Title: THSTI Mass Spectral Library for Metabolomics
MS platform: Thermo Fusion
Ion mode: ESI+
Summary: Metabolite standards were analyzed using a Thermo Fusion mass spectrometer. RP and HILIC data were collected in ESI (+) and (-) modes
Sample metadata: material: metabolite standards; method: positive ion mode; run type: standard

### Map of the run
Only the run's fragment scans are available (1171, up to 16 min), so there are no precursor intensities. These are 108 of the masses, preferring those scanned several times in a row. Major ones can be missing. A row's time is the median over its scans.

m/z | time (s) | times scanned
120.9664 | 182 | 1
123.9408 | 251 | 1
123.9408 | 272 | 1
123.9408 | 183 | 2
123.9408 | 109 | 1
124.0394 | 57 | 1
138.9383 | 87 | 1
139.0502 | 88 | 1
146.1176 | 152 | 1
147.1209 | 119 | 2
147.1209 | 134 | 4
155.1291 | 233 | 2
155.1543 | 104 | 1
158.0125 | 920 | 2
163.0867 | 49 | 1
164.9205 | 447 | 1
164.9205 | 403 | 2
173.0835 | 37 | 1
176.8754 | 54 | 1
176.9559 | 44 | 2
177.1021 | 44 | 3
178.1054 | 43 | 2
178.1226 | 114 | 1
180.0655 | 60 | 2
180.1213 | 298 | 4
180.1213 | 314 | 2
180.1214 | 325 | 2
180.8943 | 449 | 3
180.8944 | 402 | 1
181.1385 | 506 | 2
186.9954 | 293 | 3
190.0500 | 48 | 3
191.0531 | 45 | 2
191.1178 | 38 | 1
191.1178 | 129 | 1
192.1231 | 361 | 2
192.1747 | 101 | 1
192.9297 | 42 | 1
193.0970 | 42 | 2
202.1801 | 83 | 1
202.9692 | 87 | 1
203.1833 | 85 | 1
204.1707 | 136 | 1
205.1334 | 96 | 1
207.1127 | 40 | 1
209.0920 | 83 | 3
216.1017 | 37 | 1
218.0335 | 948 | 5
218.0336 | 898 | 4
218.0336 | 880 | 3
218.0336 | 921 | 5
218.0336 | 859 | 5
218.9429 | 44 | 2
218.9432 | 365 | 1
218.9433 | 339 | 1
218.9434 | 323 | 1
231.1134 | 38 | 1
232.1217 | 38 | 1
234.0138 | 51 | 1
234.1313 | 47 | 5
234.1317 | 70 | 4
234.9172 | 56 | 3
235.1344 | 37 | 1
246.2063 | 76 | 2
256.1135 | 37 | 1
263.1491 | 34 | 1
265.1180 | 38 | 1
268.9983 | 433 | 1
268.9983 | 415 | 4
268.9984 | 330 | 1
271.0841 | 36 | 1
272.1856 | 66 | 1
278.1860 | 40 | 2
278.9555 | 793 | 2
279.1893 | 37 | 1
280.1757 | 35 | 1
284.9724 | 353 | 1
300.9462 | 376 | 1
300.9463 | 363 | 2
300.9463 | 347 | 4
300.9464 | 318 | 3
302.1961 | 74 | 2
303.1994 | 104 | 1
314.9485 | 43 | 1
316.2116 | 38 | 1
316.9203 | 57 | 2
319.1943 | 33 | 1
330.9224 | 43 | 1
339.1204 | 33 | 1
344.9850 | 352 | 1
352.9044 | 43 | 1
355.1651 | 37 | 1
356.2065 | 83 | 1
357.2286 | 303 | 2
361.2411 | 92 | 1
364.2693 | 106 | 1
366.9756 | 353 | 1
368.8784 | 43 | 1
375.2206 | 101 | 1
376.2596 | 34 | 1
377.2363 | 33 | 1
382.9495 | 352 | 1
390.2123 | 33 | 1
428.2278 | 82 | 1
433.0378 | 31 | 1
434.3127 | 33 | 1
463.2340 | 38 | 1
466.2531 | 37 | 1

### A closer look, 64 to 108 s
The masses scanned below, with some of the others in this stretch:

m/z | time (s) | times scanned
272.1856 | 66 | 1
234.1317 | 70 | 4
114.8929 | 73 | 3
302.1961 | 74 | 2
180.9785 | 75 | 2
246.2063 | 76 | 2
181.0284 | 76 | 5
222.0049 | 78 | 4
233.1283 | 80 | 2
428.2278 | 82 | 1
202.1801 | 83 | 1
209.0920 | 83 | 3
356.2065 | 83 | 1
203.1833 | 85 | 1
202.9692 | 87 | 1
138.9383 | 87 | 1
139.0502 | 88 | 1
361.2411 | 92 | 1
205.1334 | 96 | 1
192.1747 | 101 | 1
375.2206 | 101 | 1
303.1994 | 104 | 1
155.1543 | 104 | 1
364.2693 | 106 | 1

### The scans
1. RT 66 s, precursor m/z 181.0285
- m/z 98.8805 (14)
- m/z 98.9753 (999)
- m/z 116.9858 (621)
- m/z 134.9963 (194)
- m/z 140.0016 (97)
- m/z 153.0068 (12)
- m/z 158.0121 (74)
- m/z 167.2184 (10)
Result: Likely calcium adduct ion: CaC6H9N2O2+. Estimated probability 0.89.

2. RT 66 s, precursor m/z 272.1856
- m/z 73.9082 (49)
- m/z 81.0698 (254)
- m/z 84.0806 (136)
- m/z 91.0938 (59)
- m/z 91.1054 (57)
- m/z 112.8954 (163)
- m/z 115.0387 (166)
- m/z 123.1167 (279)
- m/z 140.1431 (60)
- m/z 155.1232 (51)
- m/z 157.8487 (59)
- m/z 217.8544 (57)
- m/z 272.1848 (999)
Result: Ion C14H26NO4+, likely [M+H]+ of C14H25NO4; structure open. Estimated probability 0.93.
Fragment ions:
81.0698: C6H9+
84.0806: C5H10N+
115.0387: C5H7O3+
123.1167: C9H15+
140.1431: C9H18N+
272.1848: precursor
Chance of each structure for C14H25NO4 [M+H]+:
COC(=O)CCC(=O)OC1CC(C)(C)NC(C)(C)C1 0.38
CC1(C)CC(OC(=O)CCCC(=O)O)CC(C)(C)N1 0.37
something else 0.25

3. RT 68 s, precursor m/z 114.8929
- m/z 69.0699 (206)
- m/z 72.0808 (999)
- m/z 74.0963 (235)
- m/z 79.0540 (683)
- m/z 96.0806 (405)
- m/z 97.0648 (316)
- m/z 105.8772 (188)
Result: Unknown.

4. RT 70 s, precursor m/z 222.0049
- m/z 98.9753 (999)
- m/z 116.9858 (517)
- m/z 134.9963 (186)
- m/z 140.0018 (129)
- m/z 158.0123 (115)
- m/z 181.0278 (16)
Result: Likely calcium adduct ion: CaC6H9NO4Na+. Estimated probability 0.94.

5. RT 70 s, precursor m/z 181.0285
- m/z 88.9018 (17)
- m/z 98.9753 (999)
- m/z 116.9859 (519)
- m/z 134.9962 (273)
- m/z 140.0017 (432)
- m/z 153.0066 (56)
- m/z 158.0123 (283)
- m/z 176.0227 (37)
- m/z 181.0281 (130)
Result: Likely calcium adduct ion: CaC6H9N2O2+. Estimated probability 0.89.

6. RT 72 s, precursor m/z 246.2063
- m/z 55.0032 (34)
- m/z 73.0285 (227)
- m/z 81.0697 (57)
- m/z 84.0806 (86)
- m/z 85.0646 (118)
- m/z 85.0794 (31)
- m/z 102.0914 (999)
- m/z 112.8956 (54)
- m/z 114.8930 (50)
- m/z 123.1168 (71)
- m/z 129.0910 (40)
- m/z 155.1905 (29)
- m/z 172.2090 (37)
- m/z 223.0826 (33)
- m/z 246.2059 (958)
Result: [M+H]+ of C13H27NO3, probably CC1(C)CC(OCCO)CC(C)(C)N1CCO. Estimated probability 0.71.
Fragment ions:
73.0285: C3H5O2+
81.0697: C6H9+
84.0806: C5H10N+ tetrahydropyridinium (piperidine type)
85.0646: C5H9O+
102.0914: C5H12NO+
123.1168: C9H15+
129.0910: C7H13O2+
246.2059: precursor
Chance of each structure for C13H27NO3 [M+H]+:
CC1(C)CC(OCCO)CC(C)(C)N1CCO 0.71
1,3-bis(2-hydroxyethyl)-2,2,6,6-tetramethylpiperidin-4-ol, CC1(C)CC(O)C(CCO)C(C)(C)N1CCO 0.03
something else 0.26

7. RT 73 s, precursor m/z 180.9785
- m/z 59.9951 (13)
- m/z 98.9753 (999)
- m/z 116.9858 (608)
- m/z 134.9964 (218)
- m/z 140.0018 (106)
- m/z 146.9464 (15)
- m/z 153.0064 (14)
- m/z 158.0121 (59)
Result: Reads as inorganic or metal-containing ion. Estimated probability 0.80.

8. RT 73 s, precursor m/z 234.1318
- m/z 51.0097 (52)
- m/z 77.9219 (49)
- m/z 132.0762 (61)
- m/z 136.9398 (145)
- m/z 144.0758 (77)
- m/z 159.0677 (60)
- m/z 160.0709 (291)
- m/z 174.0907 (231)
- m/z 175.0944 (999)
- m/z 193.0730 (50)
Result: Ion formula C13H17N2O2+; adduct and structure open. What was isolated is the M+1 isotope of that ion.

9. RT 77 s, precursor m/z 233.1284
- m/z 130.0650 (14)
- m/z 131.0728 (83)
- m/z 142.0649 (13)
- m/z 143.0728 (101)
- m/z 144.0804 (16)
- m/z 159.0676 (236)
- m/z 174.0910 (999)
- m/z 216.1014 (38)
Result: Level 2: Melatonin | C13H16N2O2 | [M+H]+ | COc1ccc2[nH]cc(CCNC(C)=O)c2c1 The isomer Aminoglutethimide (CCC1(c2ccc(N)cc2)CCC(=O)NC1=O) fits about as well. Belongs to Organoheterocyclic compounds / Indoles and derivatives.
Fragment ions:
142.0649: C10H8N+ (C3H9NO2 lost)
143.0728: C10H9N+•
144.0804: C10H10N+ (C3H7NO2 lost)
159.0676: C10H9NO+•
174.0910: C11H12NO+ (C2H5NO lost)
216.1014: C13H14NO2+ (NH3 lost)

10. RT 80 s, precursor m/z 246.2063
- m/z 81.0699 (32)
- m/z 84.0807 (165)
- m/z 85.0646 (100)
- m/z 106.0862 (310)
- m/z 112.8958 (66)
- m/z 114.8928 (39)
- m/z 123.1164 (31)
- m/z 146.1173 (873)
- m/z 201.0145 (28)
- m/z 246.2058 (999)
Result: Ion C13H28NO3+, likely [M+H]+ of C13H27NO3; structure open. Estimated probability 0.99.
Fragment ions:
84.0807: C5H10N+
85.0646: C5H9O+
106.0862: C4H12NO2+
146.1173: C7H16NO2+
246.2058: precursor
Chance of each structure for C13H27NO3 [M+H]+:
CC1(C)CC(O)CC(C)(C)N1CCOCCO (in silico) 0.17
CC(C)(O)CON1C(C)(C)CC(O)CC1(C)C 0.09
something else 0.74

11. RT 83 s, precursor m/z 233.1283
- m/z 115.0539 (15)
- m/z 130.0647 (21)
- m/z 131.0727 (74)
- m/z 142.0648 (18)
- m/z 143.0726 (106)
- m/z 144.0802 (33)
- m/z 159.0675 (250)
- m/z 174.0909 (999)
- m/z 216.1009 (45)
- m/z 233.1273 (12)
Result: [M+H]+ of Melatonin (C13H16N2O2); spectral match. C(CNC(C)=O)c1c[nH]c2ccc(OC)cc12 Alternative with the same formula: Aminoglutethimide (CCC1(c2ccc(N)cc2)CCC(=O)NC1=O). Class: Organoheterocyclic compounds / Indoles and derivatives.
Fragment ions:
142.0648: C10H8N+ (C3H9NO2 lost)
143.0726: C10H9N+•
144.0802: C10H10N+ (C3H7NO2 lost)
159.0675: C10H9NO+•
174.0909: C11H12NO+ (C2H5NO lost)
216.1009: C13H14NO2+ (NH3 lost)
233.1273: precursor

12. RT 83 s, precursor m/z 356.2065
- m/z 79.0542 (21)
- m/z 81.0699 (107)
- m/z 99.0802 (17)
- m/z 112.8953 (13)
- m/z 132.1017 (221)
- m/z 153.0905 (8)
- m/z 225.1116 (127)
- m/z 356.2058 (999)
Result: Tentative composition C18H30NO6+. Estimated probability 0.75.
Fragment ions:
79.0542: C6H7+
81.0699: C6H9+
99.0802: C6H11O+
132.1017: C6H14NO2+
225.1116: C12H17O4+
356.2058: precursor

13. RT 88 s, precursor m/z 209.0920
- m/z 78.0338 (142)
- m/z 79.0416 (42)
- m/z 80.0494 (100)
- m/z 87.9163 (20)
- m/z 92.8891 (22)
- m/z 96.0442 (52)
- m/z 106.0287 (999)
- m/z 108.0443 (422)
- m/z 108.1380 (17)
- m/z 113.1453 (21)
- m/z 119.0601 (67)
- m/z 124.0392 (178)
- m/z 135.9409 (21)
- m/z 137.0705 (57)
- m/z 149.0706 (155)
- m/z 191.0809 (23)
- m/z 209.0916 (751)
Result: [M+H]+ of C10H12N2O3, probably 3-[methyl(pyridine-3-carbonyl)amino]propanoic acid, CN(CCC(=O)O)C(=O)c1cccnc1. Estimated probability 0.73. Likely class: Pyridines and derivatives.
Fragment ions:
78.0338: C5H4N+ (*c1cccnc1)
80.0494: C5H6N+ (*c1cccnc1)
96.0442: C5H6NO+
106.0287: C6H4NO+ (*C(=O)c1cccnc1)
108.0443: C6H6NO+ (*C(=O)c1cccnc1)
119.0601: C7H7N2+ (C3H6O3 lost)
124.0392: C6H6NO2+ (C4H7NO lost)
137.0705: C7H9N2O+ (*N(C)C(=O)c1cccnc1)
149.0706: C8H9N2O+ (*CN(C)C(=O)c1cccnc1)
209.0916: precursor
Chance of each structure for C10H12N2O3 [M+H]+:
3-[methyl(pyridine-3-carbonyl)amino]propanoic acid, CN(CCC(=O)O)C(=O)c1cccnc1 0.73
something else 0.27

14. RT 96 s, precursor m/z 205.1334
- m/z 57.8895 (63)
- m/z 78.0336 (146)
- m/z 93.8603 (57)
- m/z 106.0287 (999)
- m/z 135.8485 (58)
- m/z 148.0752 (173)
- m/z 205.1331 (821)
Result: Ion C12H17N2O+, likely [M+H]+ of C12H16N2O; structure open. Estimated probability 0.95.
Fragment ions:
78.0336: C5H4N+
106.0287: C6H4NO+ (C6H13N lost)
148.0752: C9H10NO+ (C3H7N lost)
205.1331: precursor

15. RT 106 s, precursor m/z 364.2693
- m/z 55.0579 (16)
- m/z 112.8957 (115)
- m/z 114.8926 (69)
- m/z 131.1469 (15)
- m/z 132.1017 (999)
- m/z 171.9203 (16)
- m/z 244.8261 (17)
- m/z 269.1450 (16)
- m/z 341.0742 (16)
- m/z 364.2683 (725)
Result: Low-mass fragments fit 132.1017 C6H14NO2+. Candidate ion formulas, none certain: C18H38NO6+, score 0.39.

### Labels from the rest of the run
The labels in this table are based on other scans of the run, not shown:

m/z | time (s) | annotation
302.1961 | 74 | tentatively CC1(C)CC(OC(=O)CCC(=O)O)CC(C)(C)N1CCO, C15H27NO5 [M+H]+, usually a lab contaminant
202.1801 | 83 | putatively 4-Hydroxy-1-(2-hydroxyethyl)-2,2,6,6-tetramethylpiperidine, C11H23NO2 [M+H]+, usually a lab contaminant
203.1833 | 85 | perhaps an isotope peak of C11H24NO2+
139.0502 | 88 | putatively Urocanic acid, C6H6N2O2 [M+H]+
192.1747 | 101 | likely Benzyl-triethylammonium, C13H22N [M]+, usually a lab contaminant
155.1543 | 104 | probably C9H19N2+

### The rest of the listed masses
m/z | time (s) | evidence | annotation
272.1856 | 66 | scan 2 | probably C14H25NO4 [M+H]+
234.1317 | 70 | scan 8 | perhaps an isotope peak of C13H17N2O2+
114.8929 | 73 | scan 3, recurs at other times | unlabelled (perhaps background, or a peak's tail)
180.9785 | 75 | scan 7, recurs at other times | probably an inorganic or metal-containing ion (perhaps background, or a peak's tail)
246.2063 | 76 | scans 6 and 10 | likely CC1(C)CC(OCCO)CC(C)(C)N1CCO, C13H27NO3 [M+H]+, usually a lab contaminant
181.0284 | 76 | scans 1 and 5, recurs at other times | probably a calcium adduct ion (perhaps background, or a peak's tail)
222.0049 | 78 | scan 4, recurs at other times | probably a calcium adduct ion (perhaps background, or a peak's tail)
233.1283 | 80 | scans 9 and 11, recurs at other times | putatively Melatonin or an isomer, C13H16N2O2 [M+H]+ (perhaps background, or a peak's tail)
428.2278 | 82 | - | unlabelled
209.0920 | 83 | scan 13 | likely 3-[methyl(pyridine-3-carbonyl)amino]propanoic acid, C10H12N2O3 [M+H]+
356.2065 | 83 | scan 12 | tentatively C18H30NO6+
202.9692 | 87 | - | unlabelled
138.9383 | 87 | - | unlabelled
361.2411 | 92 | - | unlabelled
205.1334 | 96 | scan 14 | probably C12H16N2O [M+H]+
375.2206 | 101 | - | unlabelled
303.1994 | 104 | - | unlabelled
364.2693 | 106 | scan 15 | unlabelled